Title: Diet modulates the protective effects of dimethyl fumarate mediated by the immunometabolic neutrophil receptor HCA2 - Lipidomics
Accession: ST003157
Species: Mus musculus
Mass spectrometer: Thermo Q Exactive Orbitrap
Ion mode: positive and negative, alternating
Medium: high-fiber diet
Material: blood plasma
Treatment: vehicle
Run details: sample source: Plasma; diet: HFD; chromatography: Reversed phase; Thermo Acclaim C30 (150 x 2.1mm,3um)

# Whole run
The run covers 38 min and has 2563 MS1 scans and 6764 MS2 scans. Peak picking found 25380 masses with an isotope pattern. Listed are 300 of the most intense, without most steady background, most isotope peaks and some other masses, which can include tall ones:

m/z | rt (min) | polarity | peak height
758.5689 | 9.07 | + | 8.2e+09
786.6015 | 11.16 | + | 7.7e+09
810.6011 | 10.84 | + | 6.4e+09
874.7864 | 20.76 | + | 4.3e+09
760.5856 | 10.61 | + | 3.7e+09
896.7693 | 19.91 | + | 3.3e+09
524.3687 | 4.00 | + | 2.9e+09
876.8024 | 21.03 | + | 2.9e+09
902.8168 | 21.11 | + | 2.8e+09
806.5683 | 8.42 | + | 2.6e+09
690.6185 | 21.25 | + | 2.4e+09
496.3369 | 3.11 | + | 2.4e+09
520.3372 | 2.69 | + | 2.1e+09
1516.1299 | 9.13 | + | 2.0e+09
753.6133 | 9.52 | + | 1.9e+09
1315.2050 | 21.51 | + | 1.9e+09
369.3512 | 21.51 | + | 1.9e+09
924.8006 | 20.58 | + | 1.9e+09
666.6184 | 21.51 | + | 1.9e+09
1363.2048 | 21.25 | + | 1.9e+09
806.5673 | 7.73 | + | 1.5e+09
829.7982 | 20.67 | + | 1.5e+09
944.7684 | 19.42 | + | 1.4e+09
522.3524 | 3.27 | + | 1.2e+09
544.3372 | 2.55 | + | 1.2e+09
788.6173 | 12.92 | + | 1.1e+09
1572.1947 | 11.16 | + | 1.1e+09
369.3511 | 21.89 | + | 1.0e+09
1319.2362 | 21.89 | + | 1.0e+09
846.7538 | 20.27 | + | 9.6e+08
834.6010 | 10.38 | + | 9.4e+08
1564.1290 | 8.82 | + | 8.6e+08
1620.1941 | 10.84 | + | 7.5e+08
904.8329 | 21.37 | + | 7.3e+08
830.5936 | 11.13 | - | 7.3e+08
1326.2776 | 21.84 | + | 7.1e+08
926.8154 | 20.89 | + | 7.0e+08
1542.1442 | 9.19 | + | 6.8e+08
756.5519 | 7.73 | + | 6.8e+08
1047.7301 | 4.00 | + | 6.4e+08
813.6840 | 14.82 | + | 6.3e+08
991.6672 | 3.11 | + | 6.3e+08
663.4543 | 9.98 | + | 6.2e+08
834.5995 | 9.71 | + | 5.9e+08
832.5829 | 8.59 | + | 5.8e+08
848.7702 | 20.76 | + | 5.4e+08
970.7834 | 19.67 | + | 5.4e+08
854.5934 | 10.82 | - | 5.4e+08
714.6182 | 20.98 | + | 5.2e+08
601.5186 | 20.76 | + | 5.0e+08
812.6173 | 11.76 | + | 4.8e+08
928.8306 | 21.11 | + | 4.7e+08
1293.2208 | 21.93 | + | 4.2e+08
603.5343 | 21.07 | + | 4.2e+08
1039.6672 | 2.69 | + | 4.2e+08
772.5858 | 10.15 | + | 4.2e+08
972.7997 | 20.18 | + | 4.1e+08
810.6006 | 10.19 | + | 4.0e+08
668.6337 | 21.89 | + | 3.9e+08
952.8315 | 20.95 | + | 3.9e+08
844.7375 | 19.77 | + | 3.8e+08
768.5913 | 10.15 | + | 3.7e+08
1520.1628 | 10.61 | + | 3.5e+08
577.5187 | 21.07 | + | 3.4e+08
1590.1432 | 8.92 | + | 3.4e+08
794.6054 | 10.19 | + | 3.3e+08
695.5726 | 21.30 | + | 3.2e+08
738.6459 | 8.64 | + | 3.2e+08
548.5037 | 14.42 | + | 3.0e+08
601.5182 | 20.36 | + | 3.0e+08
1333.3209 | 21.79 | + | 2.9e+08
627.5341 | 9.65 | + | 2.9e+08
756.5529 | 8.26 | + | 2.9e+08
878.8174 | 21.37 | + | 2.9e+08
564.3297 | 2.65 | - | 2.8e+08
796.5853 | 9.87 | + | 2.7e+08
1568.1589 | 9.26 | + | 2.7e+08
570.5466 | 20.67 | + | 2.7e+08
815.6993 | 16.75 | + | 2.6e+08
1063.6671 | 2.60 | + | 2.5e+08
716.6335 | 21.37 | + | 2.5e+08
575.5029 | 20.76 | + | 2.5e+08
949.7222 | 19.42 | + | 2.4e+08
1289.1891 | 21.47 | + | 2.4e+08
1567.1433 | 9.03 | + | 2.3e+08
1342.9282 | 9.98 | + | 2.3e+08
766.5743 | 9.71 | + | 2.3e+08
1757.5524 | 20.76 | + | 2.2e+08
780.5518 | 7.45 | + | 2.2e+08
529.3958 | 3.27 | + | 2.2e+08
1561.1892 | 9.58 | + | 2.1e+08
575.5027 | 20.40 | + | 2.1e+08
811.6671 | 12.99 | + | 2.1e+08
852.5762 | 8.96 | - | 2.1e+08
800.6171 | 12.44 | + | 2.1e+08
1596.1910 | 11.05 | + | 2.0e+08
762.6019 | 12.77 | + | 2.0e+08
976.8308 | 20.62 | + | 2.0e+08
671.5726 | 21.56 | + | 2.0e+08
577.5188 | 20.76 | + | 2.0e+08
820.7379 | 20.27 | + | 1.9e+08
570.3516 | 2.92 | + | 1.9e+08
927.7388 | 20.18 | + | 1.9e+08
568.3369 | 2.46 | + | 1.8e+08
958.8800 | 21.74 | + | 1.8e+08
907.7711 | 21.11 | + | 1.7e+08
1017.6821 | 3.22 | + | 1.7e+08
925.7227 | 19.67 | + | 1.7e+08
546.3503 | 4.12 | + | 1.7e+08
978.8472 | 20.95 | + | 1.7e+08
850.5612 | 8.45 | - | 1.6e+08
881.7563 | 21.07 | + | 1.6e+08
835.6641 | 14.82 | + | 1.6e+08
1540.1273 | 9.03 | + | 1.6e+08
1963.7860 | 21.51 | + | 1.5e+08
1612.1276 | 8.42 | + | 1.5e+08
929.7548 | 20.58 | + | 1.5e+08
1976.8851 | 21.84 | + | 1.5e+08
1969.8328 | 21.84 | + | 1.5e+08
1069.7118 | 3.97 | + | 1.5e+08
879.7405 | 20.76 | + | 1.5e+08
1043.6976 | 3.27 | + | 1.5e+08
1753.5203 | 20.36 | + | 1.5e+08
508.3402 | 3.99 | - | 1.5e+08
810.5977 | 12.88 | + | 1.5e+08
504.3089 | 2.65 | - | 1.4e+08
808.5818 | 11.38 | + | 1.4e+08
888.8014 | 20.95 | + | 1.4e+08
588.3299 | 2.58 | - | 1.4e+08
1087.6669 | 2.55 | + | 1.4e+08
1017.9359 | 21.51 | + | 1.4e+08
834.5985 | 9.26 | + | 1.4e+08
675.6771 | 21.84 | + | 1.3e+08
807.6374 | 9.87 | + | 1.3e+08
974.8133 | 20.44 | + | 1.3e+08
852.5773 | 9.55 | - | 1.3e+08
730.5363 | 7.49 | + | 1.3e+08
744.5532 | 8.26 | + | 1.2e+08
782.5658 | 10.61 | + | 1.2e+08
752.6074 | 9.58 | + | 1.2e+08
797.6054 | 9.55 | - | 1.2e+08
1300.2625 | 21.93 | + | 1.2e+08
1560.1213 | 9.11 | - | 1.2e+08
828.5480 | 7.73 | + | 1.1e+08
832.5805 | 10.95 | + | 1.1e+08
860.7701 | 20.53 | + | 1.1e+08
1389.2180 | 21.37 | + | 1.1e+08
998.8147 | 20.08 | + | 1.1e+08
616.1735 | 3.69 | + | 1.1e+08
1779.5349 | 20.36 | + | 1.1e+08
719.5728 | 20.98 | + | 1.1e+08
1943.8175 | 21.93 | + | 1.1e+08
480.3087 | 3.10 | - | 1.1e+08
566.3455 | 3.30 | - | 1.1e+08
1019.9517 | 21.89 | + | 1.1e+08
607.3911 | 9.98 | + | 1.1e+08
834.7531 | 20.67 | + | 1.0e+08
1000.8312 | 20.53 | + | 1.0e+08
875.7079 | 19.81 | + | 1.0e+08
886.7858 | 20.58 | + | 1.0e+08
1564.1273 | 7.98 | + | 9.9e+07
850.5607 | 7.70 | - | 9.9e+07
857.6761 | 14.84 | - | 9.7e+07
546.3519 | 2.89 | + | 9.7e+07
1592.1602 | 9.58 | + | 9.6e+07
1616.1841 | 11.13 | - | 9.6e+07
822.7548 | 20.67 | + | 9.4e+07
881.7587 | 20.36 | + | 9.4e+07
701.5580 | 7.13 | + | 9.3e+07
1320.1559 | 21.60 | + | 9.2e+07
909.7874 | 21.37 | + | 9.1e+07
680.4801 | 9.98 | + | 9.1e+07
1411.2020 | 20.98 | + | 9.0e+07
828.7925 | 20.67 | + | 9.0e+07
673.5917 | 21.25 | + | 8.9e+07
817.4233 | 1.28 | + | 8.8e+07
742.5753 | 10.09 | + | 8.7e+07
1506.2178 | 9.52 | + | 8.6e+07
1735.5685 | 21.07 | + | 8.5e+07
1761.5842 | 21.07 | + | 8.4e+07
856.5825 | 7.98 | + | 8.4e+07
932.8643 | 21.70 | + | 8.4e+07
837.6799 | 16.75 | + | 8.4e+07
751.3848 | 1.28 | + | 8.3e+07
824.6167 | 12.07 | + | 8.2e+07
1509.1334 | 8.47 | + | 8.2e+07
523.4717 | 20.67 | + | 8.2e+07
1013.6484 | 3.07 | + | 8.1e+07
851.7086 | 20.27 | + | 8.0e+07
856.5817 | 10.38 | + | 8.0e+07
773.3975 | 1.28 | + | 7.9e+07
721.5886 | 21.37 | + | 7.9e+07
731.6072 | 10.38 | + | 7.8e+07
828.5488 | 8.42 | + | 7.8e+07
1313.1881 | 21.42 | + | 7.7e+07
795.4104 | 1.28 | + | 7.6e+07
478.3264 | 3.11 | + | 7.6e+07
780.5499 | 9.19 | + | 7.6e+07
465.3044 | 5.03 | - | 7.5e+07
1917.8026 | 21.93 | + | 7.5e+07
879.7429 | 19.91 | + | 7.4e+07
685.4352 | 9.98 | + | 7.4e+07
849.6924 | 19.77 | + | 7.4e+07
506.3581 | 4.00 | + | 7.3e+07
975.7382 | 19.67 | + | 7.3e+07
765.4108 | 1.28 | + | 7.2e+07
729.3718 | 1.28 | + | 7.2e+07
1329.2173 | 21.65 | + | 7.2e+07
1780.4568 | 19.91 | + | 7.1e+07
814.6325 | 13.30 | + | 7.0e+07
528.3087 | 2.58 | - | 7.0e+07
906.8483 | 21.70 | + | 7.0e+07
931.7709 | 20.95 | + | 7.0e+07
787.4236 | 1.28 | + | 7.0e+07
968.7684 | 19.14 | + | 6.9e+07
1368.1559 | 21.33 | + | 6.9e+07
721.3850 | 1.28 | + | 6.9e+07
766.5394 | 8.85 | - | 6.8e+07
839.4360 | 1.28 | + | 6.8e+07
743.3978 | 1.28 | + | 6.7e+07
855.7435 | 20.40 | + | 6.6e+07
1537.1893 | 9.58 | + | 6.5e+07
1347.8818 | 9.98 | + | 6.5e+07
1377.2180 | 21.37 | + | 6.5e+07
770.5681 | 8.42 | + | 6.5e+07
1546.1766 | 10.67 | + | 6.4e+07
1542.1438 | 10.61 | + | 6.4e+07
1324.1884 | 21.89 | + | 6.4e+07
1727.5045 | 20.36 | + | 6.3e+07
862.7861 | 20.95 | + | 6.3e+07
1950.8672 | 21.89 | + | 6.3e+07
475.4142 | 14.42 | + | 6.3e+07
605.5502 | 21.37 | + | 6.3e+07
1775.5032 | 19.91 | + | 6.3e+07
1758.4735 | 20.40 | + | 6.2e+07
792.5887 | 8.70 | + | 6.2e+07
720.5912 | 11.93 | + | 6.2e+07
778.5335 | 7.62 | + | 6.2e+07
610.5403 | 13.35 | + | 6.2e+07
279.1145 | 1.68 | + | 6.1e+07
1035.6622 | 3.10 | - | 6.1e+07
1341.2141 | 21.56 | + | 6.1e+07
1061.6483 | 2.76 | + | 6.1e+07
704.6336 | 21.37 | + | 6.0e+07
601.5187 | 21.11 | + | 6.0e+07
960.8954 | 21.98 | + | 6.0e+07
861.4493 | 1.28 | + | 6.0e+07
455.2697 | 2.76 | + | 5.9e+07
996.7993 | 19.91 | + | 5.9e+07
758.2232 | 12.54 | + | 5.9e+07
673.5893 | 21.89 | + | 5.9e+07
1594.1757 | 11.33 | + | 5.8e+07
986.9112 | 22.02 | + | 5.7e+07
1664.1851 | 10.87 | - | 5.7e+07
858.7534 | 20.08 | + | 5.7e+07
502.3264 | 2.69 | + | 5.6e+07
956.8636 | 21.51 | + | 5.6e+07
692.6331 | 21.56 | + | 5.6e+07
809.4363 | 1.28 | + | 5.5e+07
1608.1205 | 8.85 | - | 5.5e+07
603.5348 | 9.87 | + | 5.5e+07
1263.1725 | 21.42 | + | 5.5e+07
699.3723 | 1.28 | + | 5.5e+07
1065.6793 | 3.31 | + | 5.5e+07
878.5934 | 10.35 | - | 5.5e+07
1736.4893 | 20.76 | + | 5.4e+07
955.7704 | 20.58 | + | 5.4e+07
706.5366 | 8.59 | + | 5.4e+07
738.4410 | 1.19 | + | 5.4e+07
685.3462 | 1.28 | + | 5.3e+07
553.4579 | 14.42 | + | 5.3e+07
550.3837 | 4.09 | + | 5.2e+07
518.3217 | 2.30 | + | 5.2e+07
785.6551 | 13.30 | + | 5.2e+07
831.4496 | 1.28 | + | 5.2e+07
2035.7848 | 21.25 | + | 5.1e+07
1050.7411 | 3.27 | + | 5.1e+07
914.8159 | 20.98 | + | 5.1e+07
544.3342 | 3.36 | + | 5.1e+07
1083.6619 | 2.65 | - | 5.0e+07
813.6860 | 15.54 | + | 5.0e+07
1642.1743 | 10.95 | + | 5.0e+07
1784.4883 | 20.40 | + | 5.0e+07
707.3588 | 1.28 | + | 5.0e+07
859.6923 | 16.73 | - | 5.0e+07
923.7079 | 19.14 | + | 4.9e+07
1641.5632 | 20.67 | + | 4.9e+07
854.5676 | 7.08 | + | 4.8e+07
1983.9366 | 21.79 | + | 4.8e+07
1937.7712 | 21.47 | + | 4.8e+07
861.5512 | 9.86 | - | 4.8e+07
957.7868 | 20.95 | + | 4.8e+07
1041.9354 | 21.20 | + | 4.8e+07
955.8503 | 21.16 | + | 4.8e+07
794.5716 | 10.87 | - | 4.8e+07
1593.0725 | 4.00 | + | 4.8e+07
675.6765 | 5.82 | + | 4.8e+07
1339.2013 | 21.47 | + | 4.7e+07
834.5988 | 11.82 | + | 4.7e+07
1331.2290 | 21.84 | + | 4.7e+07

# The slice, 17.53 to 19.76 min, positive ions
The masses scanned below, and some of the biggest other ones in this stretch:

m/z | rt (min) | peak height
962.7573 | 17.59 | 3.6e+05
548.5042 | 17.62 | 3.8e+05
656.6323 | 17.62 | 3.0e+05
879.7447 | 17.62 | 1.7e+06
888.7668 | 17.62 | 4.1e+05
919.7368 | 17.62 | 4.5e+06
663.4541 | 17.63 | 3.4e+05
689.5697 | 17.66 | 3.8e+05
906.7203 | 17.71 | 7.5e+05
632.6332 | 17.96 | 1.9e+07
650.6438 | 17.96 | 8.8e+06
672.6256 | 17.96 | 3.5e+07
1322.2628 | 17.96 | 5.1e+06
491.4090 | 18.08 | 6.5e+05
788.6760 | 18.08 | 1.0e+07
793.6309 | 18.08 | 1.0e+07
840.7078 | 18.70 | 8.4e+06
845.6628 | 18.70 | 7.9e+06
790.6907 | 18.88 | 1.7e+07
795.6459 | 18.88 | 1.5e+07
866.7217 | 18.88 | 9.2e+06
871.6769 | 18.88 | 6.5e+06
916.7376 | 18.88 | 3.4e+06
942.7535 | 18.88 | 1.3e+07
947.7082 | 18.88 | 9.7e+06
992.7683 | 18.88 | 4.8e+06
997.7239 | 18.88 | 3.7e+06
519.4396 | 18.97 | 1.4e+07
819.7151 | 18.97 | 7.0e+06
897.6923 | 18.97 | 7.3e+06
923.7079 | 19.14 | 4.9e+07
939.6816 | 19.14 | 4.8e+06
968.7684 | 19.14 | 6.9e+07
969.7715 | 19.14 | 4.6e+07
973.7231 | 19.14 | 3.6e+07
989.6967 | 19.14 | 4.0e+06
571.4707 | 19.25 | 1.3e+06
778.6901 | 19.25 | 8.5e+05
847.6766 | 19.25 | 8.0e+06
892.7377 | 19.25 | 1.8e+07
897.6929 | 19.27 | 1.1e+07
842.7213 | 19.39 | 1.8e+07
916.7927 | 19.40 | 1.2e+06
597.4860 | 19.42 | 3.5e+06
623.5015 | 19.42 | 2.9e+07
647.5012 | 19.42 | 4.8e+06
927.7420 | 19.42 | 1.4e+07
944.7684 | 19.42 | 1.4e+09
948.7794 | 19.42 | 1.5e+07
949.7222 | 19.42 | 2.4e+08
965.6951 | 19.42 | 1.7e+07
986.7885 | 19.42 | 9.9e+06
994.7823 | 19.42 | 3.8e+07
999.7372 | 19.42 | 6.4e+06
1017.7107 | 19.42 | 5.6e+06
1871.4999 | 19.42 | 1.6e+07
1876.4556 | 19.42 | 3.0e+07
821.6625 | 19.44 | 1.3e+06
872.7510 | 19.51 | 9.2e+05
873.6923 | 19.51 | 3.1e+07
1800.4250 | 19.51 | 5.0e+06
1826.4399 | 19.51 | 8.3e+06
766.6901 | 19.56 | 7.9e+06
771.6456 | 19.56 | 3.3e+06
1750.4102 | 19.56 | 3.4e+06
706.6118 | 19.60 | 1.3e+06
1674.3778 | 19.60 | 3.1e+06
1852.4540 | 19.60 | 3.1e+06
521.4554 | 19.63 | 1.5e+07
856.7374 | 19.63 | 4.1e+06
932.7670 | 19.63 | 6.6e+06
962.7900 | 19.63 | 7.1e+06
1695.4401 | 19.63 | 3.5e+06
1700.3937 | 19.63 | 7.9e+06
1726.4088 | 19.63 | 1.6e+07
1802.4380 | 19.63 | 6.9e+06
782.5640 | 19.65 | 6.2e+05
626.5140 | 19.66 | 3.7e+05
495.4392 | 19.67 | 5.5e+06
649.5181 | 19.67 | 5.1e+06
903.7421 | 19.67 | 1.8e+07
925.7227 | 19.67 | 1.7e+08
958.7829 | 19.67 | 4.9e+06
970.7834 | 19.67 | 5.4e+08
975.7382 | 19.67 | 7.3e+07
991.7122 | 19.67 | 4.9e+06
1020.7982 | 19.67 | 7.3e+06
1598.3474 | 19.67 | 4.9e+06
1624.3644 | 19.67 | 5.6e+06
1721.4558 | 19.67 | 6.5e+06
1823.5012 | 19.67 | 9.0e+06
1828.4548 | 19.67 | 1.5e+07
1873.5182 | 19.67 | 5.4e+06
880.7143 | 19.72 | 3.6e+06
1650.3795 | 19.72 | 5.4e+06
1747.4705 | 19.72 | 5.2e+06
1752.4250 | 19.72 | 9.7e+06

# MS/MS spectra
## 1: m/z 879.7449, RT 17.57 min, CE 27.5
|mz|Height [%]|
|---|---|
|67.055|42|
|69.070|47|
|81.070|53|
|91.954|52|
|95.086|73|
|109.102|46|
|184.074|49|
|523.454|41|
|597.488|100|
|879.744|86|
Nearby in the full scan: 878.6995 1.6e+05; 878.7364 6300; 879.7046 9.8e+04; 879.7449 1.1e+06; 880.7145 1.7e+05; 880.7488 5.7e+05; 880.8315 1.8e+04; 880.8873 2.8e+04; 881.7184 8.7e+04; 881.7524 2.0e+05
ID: By mass alone: 109.102 C8H13+, 95.086 C7H11+, 81.070 C6H9+, 69.070 C5H9+, 67.055 C5H7+. Formula: undetermined. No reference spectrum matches.

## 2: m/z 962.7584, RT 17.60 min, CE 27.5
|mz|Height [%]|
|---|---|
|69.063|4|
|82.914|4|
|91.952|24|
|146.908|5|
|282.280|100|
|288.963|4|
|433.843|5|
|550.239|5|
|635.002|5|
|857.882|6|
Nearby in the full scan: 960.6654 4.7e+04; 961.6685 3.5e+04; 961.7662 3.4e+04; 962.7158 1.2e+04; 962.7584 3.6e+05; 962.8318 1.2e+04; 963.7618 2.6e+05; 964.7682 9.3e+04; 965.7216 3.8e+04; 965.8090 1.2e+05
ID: Best ion formula, uncertain: C57H105NO8P+. A better scan would help confirm this. (p = 0.70).
Assigned peaks:
m/z 282.280 C18H36NO+
Possible structures for C57H104NO8P [M+H]+ (probability):
CCC=CCC=CCC=CCC=CCCCCC(=O)OC(COC=CCCCCCCCCCCCCCCCC)COP(=O)(O)OCCNC(=O)CCCCCCCCCCCCCCC: 8%
CCC=CCC=CCC=CCC=CCCCCCCC(=O)OC(COC=CCCCCCCCCCCCCCC)COP(=O)(O)OCCNC(=O)CCCCCCCCCCCCCCC: 3%
CCC=CCC=CCC=CCCCCCCCC(=O)OC(COC=CCCCCCCCCCCC=CCCCC)COP(=O)(O)OCCNC(=O)CCCCCCCCCCCCCCC: 3%
CCCCCC=CCC=CCC=CCC=CCCCCCC(=O)OC(COC=CCCCCCCCCCCCC)COP(=O)(O)OCCNC(=O)CCCCCCCCCCCCCCC: 3%
CCCCCC=CCC=CCC=CCC=CCC=CCCCCCCCCCCCCCCCCC(=O)OCC(O)COP(=O)(O)OCCNC(=O)CCCCCCCCCCCCCCC: 3%
something else: 80%

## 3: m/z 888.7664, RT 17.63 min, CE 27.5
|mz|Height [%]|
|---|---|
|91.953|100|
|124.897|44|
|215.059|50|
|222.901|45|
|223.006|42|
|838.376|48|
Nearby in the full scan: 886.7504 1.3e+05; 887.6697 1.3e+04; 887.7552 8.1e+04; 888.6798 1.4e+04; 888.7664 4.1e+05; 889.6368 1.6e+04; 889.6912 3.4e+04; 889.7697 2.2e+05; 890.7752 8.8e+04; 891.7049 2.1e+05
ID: Best ion formula, uncertain: C55H102NO7+. Another ion of the same compound would help confirm this. Some main peaks are unassigned, so the spectrum may be mixed.

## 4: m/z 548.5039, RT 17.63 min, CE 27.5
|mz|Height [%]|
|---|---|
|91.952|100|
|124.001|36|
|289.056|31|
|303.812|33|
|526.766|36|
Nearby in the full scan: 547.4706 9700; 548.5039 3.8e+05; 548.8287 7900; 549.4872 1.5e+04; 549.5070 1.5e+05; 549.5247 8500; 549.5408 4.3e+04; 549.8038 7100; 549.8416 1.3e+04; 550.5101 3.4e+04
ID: Likely inorganic or metal-containing ion. (p = 0.65)

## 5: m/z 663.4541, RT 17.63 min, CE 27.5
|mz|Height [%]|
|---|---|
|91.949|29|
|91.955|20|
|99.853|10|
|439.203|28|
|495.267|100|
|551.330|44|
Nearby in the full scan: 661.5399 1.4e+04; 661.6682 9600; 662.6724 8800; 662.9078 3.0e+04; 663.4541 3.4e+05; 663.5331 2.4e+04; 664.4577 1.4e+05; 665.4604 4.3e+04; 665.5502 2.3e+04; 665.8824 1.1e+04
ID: Tentatively Tris(2,4-di-tert-butylphenyl)phosphate, CC(C)(C)c1ccc(OP(=O)(Oc2ccc(C(C)(C)C)cc2C(C)(C)C)Oc2ccc(C(C)(C)C)cc2C(C)(C)C)c(C(C)(C)C)c1 (C42H63O4P, [M+H]+). (p = 0.68).
Assigned peaks:
m/z 439.203 C26H32O4P+
m/z 495.267 C30H40O4P+ (C12H24 lost)
m/z 551.330 C34H48O4P+ (C8H16 lost)
Possible structures for C42H63O4P [M+H]+ (probability):
Tris(2,4-di-tert-butylphenyl)phosphate, CC(C)(C)c1ccc(OP(=O)(Oc2ccc(C(C)(C)C)cc2C(C)(C)C)Oc2ccc(C(C)(C)C)cc2C(C)(C)C)c(C(C)(C)C)c1: 68%
tris(3,5-ditert-butylphenyl) phosphate, CC(C)(C)c1cc(OP(=O)(Oc2cc(C(C)(C)C)cc(C(C)(C)C)c2)Oc2cc(C(C)(C)C)cc(C(C)(C)C)c2)cc(C(C)(C)C)c1: 7%
something else: 25%

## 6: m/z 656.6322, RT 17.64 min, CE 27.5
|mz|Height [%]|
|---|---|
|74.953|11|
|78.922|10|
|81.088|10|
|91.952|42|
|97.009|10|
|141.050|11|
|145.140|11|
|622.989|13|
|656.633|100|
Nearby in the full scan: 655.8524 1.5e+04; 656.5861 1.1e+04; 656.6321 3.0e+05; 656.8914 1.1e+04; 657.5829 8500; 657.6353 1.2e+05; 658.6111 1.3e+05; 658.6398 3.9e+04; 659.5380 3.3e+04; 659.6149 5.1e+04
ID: Ion formula C42H83NNaO2+; adduct and structure open. Another ion of the same compound would help confirm this. Some main peaks are unassigned, so the spectrum may be mixed.

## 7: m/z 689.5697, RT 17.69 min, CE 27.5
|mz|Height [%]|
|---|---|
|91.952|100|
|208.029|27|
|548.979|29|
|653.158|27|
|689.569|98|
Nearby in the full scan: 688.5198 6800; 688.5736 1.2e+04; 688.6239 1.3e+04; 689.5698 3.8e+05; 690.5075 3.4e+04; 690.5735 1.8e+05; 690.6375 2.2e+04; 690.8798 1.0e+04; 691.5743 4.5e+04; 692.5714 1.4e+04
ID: Ion formula C41H78NaO6+; adduct and structure open. Another ion of the same compound would help confirm this. Some main peaks are unassigned, so the spectrum may be mixed.

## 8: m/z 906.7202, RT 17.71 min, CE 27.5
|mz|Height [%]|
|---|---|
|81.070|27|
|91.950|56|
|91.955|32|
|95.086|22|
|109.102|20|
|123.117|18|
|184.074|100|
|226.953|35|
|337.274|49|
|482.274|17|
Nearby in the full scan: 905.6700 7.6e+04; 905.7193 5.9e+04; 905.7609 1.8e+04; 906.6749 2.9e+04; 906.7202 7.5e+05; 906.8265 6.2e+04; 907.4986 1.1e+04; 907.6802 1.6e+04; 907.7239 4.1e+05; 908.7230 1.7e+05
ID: Probably PC O-46:6, C54H98NO7P, as [M+H]+. What was isolated is the M+2 isotope of that ion. (p = 0.73)

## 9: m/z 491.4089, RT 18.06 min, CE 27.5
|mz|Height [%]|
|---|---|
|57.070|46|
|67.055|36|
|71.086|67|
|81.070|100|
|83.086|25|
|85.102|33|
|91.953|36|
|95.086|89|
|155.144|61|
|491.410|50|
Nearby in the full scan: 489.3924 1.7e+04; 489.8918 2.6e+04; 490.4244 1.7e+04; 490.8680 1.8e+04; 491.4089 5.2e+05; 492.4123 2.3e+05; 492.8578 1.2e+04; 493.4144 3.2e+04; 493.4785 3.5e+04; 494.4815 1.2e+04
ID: Ion formula C31H55O4+; adduct and structure open. (p = 0.91).
Assigned peaks:
m/z 57.070 C4H9+
m/z 67.055 C5H7+
m/z 71.086 C5H11+
m/z 81.070 C6H9+
m/z 83.086 C6H11+
m/z 85.102 C6H13+
m/z 95.086 C7H11+
m/z 155.144 C10H19O+
m/z 491.410 C31H55O4+ precursor

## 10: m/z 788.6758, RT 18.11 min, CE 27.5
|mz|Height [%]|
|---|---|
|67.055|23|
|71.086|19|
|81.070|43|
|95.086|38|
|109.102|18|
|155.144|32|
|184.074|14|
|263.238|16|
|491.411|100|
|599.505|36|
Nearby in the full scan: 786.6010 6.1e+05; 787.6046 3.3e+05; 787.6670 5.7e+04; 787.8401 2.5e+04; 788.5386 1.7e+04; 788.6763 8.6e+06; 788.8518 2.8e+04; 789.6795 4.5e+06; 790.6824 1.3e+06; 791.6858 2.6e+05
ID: Lipid: TG 46:4 (C49H86O6, [M+NH4]+).
Assigned peaks:
m/z 67.055 C5H7+
m/z 71.086 C5H11+
m/z 81.070 C6H9+
m/z 95.086 C7H11+
m/z 109.102 C8H13+
m/z 155.144 C10H19O+
m/z 263.238 C18H31O+
m/z 491.411 C31H55O4+
m/z 599.505 C39H67O4+ (C10H23NO2 lost)

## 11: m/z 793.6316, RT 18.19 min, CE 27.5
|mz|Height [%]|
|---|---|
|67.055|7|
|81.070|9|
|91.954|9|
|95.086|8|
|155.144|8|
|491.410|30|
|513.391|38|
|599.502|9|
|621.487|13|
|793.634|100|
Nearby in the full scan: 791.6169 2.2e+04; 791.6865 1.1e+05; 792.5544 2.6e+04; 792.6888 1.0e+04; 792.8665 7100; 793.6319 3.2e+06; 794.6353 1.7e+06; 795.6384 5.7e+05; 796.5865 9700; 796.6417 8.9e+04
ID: Elutes with scan 10, and the two masses fit one molecule, C49H86O6, as [M+NH4]+ there and [M+Na]+ here. So this ion is probably C49H86NaO6+.
Assigned peaks:
m/z 67.055 C5H7+
m/z 81.070 C6H9+
m/z 95.086 C7H11+
m/z 155.144 C10H19O+
m/z 621.487 C39H66NaO4+ (C10H20O2 lost)
m/z 793.634 C49H86NaO6+ precursor

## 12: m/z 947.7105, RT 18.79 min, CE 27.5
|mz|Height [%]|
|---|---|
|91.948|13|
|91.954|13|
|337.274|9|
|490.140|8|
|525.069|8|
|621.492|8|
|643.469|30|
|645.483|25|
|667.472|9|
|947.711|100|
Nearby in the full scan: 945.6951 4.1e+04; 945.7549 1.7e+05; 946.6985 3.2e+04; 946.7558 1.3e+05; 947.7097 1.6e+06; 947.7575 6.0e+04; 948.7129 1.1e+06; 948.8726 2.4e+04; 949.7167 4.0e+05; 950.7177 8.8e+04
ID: Best ion formula, uncertain: C61H96NaO6+.
Assigned peaks:
m/z 645.483 C41H66NaO4+
m/z 947.711 C61H96NaO6+ precursor

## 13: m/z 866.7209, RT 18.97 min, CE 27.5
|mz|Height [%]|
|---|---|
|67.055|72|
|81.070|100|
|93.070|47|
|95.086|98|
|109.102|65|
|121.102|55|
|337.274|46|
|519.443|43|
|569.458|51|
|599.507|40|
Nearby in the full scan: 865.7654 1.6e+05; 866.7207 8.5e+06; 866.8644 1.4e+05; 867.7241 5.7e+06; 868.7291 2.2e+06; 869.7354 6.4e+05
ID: Lipid: TG 52:7 (C55H92O6, [M+NH4]+).
Assigned peaks:
m/z 67.055 C5H7+
m/z 81.070 C6H9+
m/z 93.070 C7H9+
m/z 95.086 C7H11+
m/z 109.102 C8H13+
m/z 121.102 C9H13+
m/z 337.274 C21H37O3+
m/z 519.443 C33H59O4+
m/z 569.458 C37H61O4+
m/z 599.507 C39H67O4+

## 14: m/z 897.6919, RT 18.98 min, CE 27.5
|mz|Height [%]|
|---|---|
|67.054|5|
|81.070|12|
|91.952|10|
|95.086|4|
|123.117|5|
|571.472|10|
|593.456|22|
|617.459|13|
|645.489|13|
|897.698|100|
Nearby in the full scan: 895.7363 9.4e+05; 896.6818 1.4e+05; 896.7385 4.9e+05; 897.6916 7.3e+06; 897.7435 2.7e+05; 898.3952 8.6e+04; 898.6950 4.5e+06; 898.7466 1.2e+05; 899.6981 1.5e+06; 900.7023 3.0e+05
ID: Best ion formula, uncertain: C57H94NaO6+.
Assigned peaks:
m/z 67.054 C5H7+
m/z 81.070 C6H9+
m/z 95.086 C7H11+
m/z 123.117 C9H15+
m/z 897.698 C57H94NaO6+ precursor

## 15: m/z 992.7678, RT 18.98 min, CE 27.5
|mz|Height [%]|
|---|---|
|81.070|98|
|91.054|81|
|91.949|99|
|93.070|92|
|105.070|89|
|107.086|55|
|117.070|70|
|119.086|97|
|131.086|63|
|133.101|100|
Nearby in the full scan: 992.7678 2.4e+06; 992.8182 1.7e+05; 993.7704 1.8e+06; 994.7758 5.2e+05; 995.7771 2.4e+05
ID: Likely formula C65H98O6 ([M+NH4]+, ion C65H102NO6+). (p = 0.96).
Assigned peaks:
m/z 81.070 C6H9+
m/z 91.054 C7H7+
m/z 93.070 C7H9+
m/z 105.070 C8H9+
m/z 107.086 C8H11+
m/z 117.070 C9H9+
m/z 119.086 C9H11+
m/z 131.086 C10H11+
m/z 133.101 C10H13+

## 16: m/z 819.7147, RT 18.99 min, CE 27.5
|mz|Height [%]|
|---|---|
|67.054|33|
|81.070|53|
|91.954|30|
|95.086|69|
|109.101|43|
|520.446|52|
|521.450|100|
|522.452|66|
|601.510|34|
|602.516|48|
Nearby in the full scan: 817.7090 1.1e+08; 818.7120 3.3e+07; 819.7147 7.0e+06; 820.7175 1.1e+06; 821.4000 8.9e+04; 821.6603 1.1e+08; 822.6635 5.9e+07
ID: Ion formula C50H95N2O6+; adduct and structure open. Another ion of the same compound would help confirm this. (p = 0.91).
Assigned peaks:
m/z 67.054 C5H7+
m/z 81.070 C6H9+
m/z 95.086 C7H11+
m/z 109.101 C8H13+
m/z 522.452 C32H60NO4+
m/z 602.516 C38H68NO4+

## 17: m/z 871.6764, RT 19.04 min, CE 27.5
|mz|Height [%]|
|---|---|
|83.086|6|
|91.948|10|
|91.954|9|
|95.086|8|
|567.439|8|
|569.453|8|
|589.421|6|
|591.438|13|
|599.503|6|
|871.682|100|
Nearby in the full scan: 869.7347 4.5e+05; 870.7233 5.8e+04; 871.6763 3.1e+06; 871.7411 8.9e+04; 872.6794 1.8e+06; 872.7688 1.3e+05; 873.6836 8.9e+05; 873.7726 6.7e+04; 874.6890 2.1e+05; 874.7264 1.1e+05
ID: Elutes with scan 13, and the two masses fit one molecule, C55H92O6, as [M+NH4]+ there and [M+Na]+ here. So this ion is probably C55H92NaO6+.
Assigned peaks:
m/z 83.086 C6H11+
m/z 95.086 C7H11+
m/z 569.453 C35H62NaO4+
m/z 589.421 C37H58NaO4+
m/z 591.438 C37H60NaO4+
m/z 871.682 C55H92NaO6+ precursor

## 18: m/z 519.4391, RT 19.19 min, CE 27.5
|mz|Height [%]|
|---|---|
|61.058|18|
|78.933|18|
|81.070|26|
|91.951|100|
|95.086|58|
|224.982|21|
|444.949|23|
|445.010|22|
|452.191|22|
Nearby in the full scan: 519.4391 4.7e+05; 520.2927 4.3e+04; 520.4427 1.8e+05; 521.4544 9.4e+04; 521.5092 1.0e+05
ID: Best ion formula, uncertain: C33H59O4+. A better scan would help confirm this. Some main peaks are unassigned, so the spectrum may be mixed.

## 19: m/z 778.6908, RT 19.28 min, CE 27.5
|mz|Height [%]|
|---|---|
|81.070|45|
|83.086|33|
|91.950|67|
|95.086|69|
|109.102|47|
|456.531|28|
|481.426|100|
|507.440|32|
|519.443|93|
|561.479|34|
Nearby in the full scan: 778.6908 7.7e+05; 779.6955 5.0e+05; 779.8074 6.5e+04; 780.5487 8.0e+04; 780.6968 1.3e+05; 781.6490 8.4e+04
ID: Ion formula C48H92NO6+; adduct and structure open. (p = 0.99). Class: Glycerolipids.
Assigned peaks:
m/z 81.070 C6H9+
m/z 83.086 C6H11+
m/z 95.086 C7H11+
m/z 109.102 C8H13+
m/z 481.426 C30H57O4+
m/z 507.440 C32H59O4+
m/z 519.443 C33H59O4+

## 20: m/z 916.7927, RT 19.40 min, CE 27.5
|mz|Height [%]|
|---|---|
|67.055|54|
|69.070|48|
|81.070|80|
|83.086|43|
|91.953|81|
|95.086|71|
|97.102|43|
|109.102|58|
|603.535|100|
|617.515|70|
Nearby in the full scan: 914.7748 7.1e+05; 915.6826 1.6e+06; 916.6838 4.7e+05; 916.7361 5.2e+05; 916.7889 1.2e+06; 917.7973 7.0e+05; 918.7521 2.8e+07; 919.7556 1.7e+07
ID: Best ion formula, uncertain: C57H106NO7+.
Assigned peaks:
m/z 67.055 C5H7+
m/z 69.070 C5H9+
m/z 81.070 C6H9+
m/z 83.086 C6H11+
m/z 95.086 C7H11+
m/z 97.102 C7H13+
m/z 109.102 C8H13+
m/z 603.535 C39H71O4+
m/z 617.515 C39H69O5+

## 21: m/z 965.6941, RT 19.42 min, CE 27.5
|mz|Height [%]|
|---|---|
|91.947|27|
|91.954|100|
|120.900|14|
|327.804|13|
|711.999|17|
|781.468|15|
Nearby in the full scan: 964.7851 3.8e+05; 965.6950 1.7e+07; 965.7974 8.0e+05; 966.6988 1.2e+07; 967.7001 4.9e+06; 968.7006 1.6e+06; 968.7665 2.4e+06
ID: Best ion formula, uncertain: C61H98KO6+. Another ion of the same compound would help confirm this. Some main peaks are unassigned, so the spectrum may be mixed.

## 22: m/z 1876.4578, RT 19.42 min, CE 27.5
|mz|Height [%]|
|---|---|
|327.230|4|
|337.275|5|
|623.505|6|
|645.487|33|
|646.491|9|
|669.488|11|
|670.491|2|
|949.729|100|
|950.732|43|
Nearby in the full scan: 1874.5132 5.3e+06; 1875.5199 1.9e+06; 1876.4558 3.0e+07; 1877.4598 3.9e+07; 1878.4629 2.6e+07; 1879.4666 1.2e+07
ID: Appears at about the same time as scan 21, and together they fit one molecule, C61H98O6, as [M+K]+ there and [2M+Na]+ here. That would make the ion C122H196NaO12+.

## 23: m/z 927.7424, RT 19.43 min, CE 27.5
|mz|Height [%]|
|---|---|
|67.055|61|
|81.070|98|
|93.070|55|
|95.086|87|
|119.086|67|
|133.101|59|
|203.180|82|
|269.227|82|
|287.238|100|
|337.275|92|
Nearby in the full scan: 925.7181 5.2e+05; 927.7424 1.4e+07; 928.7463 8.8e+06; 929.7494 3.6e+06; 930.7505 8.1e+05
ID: Appears at about the same time as scan 21, and the two masses fit one molecule, C61H98O6, as [M+K]+ there and [M+H]+ here. The ion is then C61H99O6+.
Assigned peaks:
m/z 67.055 C5H7+
m/z 81.070 C6H9+
m/z 93.070 C7H9+
m/z 95.086 C7H11+
m/z 119.086 C9H11+
m/z 133.101 C10H13+
m/z 203.180 C15H23+
m/z 269.227 C20H29+
m/z 287.238 C20H31O+
m/z 337.275 C21H37O3+

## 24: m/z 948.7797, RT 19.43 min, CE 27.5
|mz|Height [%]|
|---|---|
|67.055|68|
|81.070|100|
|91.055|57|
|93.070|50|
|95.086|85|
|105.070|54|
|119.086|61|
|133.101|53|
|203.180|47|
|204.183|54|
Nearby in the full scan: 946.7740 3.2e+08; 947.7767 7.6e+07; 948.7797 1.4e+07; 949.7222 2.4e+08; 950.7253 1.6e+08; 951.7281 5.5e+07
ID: By mass alone: 133.101 C10H13+, 119.086 C9H11+, 105.070 C8H9+, 95.086 C7H11+, 93.070 C7H9+, 91.055 C7H7+, 81.070 C6H9+, 67.055 C5H7+. Often a marker: 91.055 (benzyl or tropylium); isomers are possible. Formula: undetermined. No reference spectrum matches.

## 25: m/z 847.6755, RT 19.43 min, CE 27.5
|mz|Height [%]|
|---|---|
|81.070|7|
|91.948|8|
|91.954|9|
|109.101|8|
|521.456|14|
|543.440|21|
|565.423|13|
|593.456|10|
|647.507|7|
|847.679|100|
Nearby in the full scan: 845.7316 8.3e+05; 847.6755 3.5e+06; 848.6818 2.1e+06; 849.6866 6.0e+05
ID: Best ion formula, uncertain: C53H92NaO6+.
Assigned peaks:
m/z 81.070 C6H9+
m/z 109.101 C8H13+
m/z 647.507 C41H68NaO4+
m/z 847.679 C53H92NaO6+ precursor

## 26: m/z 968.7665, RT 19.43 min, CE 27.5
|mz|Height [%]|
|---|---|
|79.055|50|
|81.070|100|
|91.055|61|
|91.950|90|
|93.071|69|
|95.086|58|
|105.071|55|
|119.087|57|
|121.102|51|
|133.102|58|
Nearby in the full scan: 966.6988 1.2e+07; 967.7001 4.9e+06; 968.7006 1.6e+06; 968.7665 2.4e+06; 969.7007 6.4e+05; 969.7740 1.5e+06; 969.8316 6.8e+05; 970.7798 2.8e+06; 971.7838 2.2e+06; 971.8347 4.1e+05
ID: Ion formula C63H102NO6+; adduct and structure open. (p = 1.00).
Assigned peaks:
m/z 79.055 C6H7+
m/z 81.070 C6H9+
m/z 91.055 C7H7+
m/z 93.071 C7H9+
m/z 95.086 C7H11+
m/z 105.071 C8H9+
m/z 119.087 C9H11+
m/z 121.102 C9H13+
m/z 133.102 C10H13+

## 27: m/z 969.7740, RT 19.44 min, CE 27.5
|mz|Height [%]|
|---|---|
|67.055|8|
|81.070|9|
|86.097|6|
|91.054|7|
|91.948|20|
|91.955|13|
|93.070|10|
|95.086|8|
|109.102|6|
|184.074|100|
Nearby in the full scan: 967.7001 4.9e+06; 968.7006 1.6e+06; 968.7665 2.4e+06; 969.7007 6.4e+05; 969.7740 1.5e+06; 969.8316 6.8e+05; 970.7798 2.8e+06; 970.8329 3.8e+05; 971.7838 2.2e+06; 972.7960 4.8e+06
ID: By mass alone: 109.102 C8H13+, 95.086 C7H11+, 93.070 C7H9+, 91.054 C7H7+, 86.097 C5H12N+, 81.070 C6H9+, 67.055 C5H7+. Formula: undetermined. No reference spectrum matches.

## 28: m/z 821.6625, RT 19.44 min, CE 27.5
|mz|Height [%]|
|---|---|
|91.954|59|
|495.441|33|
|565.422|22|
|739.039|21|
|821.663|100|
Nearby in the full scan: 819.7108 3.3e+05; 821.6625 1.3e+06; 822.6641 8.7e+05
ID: Best ion formula, uncertain: C51H90NaO6+. A better scan would help confirm this.

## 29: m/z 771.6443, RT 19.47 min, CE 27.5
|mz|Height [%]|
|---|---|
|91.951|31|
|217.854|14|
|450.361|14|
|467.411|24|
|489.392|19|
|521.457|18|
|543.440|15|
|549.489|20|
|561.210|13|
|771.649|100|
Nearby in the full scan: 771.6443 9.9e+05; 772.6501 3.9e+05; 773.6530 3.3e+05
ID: Ion formula C47H88NaO6+; adduct and structure open. A better scan would help confirm this.

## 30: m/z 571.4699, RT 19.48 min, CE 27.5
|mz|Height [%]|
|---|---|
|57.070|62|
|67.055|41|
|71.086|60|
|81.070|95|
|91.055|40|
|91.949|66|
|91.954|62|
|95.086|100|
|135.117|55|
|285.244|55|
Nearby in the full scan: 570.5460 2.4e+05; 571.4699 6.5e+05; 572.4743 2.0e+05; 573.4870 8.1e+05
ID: Ion formula C35H64NaO4+; adduct and structure open. Another ion of the same compound would help confirm this. (p = 0.98).
Assigned peaks:
m/z 57.070 C4H9+
m/z 67.055 C5H7+
m/z 71.086 C5H11+
m/z 81.070 C6H9+
m/z 91.055 C7H7+
m/z 95.086 C7H11+
m/z 135.117 C10H15+
m/z 285.244 C17H33O3+

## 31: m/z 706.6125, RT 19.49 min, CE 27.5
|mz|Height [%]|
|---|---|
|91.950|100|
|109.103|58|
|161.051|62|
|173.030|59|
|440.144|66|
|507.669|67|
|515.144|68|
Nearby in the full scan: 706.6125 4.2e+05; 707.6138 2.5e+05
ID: Best ion formula, uncertain: C47H80NO3+. Another ion of the same compound would help confirm this. Some main peaks are unassigned, so the spectrum may be mixed.

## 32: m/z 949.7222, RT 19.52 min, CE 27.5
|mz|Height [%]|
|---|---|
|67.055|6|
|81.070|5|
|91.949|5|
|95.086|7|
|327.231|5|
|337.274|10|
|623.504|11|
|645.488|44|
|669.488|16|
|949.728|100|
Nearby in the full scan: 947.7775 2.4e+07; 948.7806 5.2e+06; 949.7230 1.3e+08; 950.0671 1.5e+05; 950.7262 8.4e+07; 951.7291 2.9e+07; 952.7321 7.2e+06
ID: Appears at about the same time as scan 21, and the two masses fit one molecule, C61H98O6, as [M+K]+ there and [M+Na]+ here. The ion is then C61H98NaO6+.
Assigned peaks:
m/z 67.055 C5H7+
m/z 81.070 C6H9+
m/z 95.086 C7H11+
m/z 949.728 C61H98NaO6+ precursor

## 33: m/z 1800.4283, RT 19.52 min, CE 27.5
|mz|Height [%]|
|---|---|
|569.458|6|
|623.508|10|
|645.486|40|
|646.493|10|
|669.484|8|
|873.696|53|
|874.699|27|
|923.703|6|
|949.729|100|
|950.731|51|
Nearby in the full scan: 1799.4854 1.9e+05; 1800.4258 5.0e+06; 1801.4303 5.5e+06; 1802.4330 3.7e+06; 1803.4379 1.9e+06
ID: Best ion formula, uncertain: C116H192NaO12+. Another ion of the same compound would help confirm this. Some main peaks are unassigned, so the spectrum may be mixed.

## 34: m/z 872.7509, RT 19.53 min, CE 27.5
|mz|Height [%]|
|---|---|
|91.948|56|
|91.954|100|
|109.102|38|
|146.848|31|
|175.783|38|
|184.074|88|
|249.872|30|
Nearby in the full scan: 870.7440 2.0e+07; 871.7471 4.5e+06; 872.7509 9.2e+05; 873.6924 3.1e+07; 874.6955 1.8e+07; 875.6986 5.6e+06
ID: [M+H]+ of PC O-43:1, C51H102NO7P (rule-based lipid annotation).
Assigned peaks:
m/z 109.102 C8H13+
m/z 184.074 C5H15NO4P+

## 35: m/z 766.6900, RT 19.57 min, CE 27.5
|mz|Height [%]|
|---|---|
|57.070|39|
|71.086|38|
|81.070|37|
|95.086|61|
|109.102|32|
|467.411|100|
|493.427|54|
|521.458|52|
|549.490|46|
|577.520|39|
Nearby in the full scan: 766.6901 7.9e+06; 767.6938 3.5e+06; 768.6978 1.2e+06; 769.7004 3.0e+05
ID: Level 3: TG 44:1 | C47H88O6 | [M+NH4]+.
Assigned peaks:
m/z 57.070 C4H9+
m/z 71.086 C5H11+
m/z 81.070 C6H9+
m/z 95.086 C7H11+
m/z 109.102 C8H13+
m/z 467.411 C29H55O4+
m/z 493.427 C31H57O4+
m/z 521.458 C33H61O4+
m/z 549.490 C35H65O4+
m/z 577.520 C37H69O4+ (C10H23NO2 lost)

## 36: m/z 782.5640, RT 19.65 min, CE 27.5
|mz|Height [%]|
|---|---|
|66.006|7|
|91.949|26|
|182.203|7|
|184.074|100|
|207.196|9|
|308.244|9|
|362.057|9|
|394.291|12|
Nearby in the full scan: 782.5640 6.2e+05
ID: Best ion formula, uncertain: C44H81NO8P+. (p = 0.61).
Assigned peaks:
m/z 184.074 C5H15NO4P+
m/z 308.244 C15H34NO5+

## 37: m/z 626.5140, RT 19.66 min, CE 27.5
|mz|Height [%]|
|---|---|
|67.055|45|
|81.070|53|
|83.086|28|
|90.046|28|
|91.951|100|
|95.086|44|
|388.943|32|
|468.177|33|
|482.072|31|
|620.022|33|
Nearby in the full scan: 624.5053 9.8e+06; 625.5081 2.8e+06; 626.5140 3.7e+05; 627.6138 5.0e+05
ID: By mass alone: 95.086 C7H11+, 83.086 C6H11+, 81.070 C6H9+, 67.055 C5H7+. Formula: undetermined. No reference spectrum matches.

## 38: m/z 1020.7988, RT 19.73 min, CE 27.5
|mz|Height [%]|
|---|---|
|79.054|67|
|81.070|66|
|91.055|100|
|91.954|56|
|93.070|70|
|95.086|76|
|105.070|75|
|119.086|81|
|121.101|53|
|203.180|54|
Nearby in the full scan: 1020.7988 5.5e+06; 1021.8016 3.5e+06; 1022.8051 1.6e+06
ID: Likely formula C67H102O6 ([M+NH4]+, ion C67H106NO6+). (p = 0.94).
Assigned peaks:
m/z 79.054 C6H7+
m/z 81.070 C6H9+
m/z 91.055 C7H7+
m/z 93.070 C7H9+
m/z 95.086 C7H11+
m/z 105.070 C8H9+
m/z 119.086 C9H11+
m/z 121.101 C9H13+
m/z 203.180 C15H23+

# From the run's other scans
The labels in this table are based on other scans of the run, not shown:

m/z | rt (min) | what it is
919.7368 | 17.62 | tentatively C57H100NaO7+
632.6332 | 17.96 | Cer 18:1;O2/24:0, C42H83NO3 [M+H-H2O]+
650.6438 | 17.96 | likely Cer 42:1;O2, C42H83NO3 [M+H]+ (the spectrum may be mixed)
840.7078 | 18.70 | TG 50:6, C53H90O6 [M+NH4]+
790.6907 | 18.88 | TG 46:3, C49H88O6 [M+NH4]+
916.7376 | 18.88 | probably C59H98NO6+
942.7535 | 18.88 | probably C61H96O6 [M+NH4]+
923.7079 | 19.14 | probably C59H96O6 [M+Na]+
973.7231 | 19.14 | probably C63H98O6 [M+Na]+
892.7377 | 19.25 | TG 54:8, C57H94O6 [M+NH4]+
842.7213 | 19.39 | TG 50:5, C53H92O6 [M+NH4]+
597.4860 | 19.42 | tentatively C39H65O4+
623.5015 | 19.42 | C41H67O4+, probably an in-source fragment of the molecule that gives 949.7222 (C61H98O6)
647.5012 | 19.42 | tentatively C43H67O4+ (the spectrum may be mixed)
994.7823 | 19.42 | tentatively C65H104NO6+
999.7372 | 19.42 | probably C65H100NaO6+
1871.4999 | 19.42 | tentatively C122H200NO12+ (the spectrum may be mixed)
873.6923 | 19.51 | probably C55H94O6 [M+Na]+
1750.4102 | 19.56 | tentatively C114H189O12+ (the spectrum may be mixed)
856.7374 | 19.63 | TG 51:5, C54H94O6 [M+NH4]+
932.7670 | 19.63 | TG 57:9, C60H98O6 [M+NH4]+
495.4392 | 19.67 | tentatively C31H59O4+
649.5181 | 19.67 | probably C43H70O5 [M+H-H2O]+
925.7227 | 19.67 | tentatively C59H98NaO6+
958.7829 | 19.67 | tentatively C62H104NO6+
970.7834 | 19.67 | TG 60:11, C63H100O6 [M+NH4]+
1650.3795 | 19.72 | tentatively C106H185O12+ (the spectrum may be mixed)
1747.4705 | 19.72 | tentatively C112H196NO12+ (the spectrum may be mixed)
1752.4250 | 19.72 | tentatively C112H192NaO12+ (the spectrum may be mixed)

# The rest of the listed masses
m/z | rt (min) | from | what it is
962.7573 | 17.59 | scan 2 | tentatively C57H105NO8P+
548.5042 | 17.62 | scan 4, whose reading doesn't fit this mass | no label
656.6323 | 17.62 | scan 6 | probably C42H83NNaO2+ (the spectrum may be mixed)
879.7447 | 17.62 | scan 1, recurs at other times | no label (perhaps background, or a peak's tail)
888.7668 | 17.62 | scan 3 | tentatively C55H102NO7+ (the spectrum may be mixed)
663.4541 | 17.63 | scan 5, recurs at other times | tentatively Tris(2,4-di-tert-butylphenyl)phosphate, C42H63O4P [M+H]+, usually a lab contaminant (perhaps background, or a peak's tail)
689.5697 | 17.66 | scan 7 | probably C41H78NaO6+ (the spectrum may be mixed)
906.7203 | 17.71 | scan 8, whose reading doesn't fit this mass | no label
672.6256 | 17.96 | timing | probably [M+Na]+ of the molecule that gives 650.6438 (likely Cer 42:1;O2)
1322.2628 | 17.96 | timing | probably [2M+Na]+ of the molecule that gives 650.6438 (likely Cer 42:1;O2)
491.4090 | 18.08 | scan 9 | C31H55O4+
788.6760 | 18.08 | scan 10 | TG 46:4, C49H86O6 [M+NH4]+
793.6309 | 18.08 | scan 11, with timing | probably [M+Na]+ of the molecule that gives 788.6760 (TG 46:4)
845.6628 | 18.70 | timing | probably [M+Na]+ of the molecule that gives 840.7078 (TG 50:6)
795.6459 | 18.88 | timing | probably [M+Na]+ of the molecule that gives 790.6907 (TG 46:3)
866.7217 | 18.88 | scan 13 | TG 52:7, C55H92O6 [M+NH4]+
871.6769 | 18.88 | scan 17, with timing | probably [M+Na]+ of the molecule that gives 866.7217 (TG 52:7)
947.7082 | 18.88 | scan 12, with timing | probably [M+Na]+ of the molecule that gives 942.7535 (C61H96O6)
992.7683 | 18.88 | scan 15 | probably C65H98O6 [M+NH4]+
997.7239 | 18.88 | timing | probably [M+Na]+ of the molecule that gives 992.7683 (C65H98O6)
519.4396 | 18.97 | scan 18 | tentatively C33H59O4+ (the spectrum may be mixed)
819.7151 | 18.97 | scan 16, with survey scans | probably an isotope peak of 816.7063, and not the ion that its scan alone suggests
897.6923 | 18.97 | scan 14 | tentatively C57H94NaO6+
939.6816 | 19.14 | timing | probably [M+K]+ of the molecule that gives 923.7079 (C59H96O6)
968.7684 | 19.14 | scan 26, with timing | probably [M+NH4]+ of the molecule that gives 973.7231 (C63H98O6)
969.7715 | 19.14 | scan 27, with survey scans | probably an isotope peak of 968.7684
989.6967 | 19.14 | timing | probably [M+K]+ of the molecule that gives 973.7231 (C63H98O6)
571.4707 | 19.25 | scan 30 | probably C35H64NaO4+
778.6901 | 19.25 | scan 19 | C48H92NO6+
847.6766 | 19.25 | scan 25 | tentatively C53H92NaO6+
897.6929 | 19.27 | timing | probably [M+Na]+ of the molecule that gives 892.7377 (TG 54:8)
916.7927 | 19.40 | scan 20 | tentatively C57H106NO7+
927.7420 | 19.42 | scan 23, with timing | probably [M+H]+ of the molecule that gives 949.7222 (C61H98O6)
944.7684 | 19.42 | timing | probably [M+NH4]+ of the molecule that gives 949.7222 (C61H98O6)
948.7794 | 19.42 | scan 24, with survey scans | probably an isotope peak of 944.7684
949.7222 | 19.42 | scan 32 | probably C61H98O6 [M+Na]+
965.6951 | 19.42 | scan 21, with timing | probably [M+K]+ of the molecule that gives 949.7222 (C61H98O6)
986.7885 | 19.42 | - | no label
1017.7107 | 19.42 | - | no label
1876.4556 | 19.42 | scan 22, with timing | probably [2M+Na]+ of the molecule that gives 949.7222 (C61H98O6)
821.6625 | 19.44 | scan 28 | tentatively C51H90NaO6+
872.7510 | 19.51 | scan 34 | PC O-43:1, C51H102NO7P [M+H]+
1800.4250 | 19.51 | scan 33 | tentatively C116H192NaO12+ (the spectrum may be mixed)
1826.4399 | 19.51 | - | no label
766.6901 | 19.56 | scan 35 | TG 44:1, C47H88O6 [M+NH4]+
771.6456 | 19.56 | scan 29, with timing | probably [M+Na]+ of the molecule that gives 766.6901 (TG 44:1)
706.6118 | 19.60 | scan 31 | tentatively C47H80NO3+ (the spectrum may be mixed)
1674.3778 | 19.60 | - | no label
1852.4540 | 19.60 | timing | probably [2M+Na]+ of the molecule that gives 932.7670 (TG 57:9)
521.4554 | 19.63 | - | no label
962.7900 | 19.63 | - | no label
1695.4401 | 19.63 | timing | probably [2M+NH4]+ of the molecule that gives 856.7374 (TG 51:5)
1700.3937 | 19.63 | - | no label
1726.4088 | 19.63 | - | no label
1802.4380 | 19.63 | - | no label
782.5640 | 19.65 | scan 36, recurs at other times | tentatively C44H81NO8P+ (perhaps background, or a peak's tail)
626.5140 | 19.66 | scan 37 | no label
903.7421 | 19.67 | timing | probably [M+H]+ of the molecule that gives 925.7227 (tentatively C59H98O6)
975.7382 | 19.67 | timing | probably [M+Na]+ of the molecule that gives 970.7834 (TG 60:11)
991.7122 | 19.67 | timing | probably [M+K]+ of the molecule that gives 970.7834 (TG 60:11)
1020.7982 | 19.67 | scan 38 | probably C67H102O6 [M+NH4]+
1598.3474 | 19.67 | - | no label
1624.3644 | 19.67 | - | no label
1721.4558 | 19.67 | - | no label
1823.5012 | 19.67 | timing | probably [2M+NH4]+ of the molecule that gives 925.7227 (tentatively C59H98O6)
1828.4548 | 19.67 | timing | probably [2M+Na]+ of the molecule that gives 925.7227 (tentatively C59H98O6)
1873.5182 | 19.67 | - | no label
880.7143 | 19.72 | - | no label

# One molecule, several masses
- At 17.96 min, 3 masses probably come from one molecule, likely Cer 42:1;O2 (C42H83NO3): 650.6438 [M+H]+, 672.6256 [M+Na]+ and 1322.2628 [2M+Na]+.
- At 18.08 min, 2 masses probably come from one molecule, TG 46:4 (C49H86O6): 788.6760 [M+NH4]+ and 793.6309 [M+Na]+.
- At 18.70 min, 2 masses probably come from one molecule, TG 50:6 (C53H90O6): 840.7078 [M+NH4]+ and 845.6628 [M+Na]+.
- At 18.88 min, 2 masses probably come from one molecule, TG 52:7 (C55H92O6): 866.7217 [M+NH4]+ and 871.6769 [M+Na]+.
- At 18.88 min, 2 masses probably come from one molecule, TG 46:3 (C49H88O6): 790.6907 [M+NH4]+ and 795.6459 [M+Na]+.
- At 18.88 min, 2 masses probably come from one molecule, C65H98O6: 992.7683 [M+NH4]+ and 997.7239 [M+Na]+.
- At 18.88 min, 2 masses probably come from one molecule, C61H96O6: 942.7535 [M+NH4]+ and 947.7082 [M+Na]+.
- At 19.14 min, 2 masses probably come from one molecule, C59H96O6: 923.7079 [M+Na]+ and 939.6816 [M+K]+.
- At 19.14 min, 3 masses probably come from one molecule, C63H98O6: 973.7231 [M+Na]+, 968.7684 [M+NH4]+ and 989.6967 [M+K]+.
- At 19.25 min, 2 masses probably come from one molecule, TG 54:8 (C57H94O6): 892.7377 [M+NH4]+ and 897.6929 [M+Na]+.
- At 19.42 min, 6 masses probably come from one molecule, C61H98O6: 949.7222 [M+Na]+, 927.7420 [M+H]+, 944.7684 [M+NH4]+, 965.6951 [M+K]+, 1876.4556 [2M+Na]+ and 623.5015 fragment.
- At 19.56 min, 2 masses probably come from one molecule, TG 44:1 (C47H88O6): 766.6901 [M+NH4]+ and 771.6456 [M+Na]+.
- At 19.63 min, 2 masses probably come from one molecule, TG 57:9 (C60H98O6): 932.7670 [M+NH4]+ and 1852.4540 [2M+Na]+.
- At 19.63 min, 2 masses probably come from one molecule, TG 51:5 (C54H94O6): 856.7374 [M+NH4]+ and 1695.4401 [2M+NH4]+.
- At 19.67 min, 3 masses probably come from one molecule, TG 60:11 (C63H100O6): 970.7834 [M+NH4]+, 975.7382 [M+Na]+ and 991.7122 [M+K]+.
- At 19.67 min, 4 masses probably come from one molecule, C59H98O6: 925.7227 [M+Na]+, 903.7421 [M+H]+, 1828.4548 [2M+Na]+ and 1823.5012 [2M+NH4]+.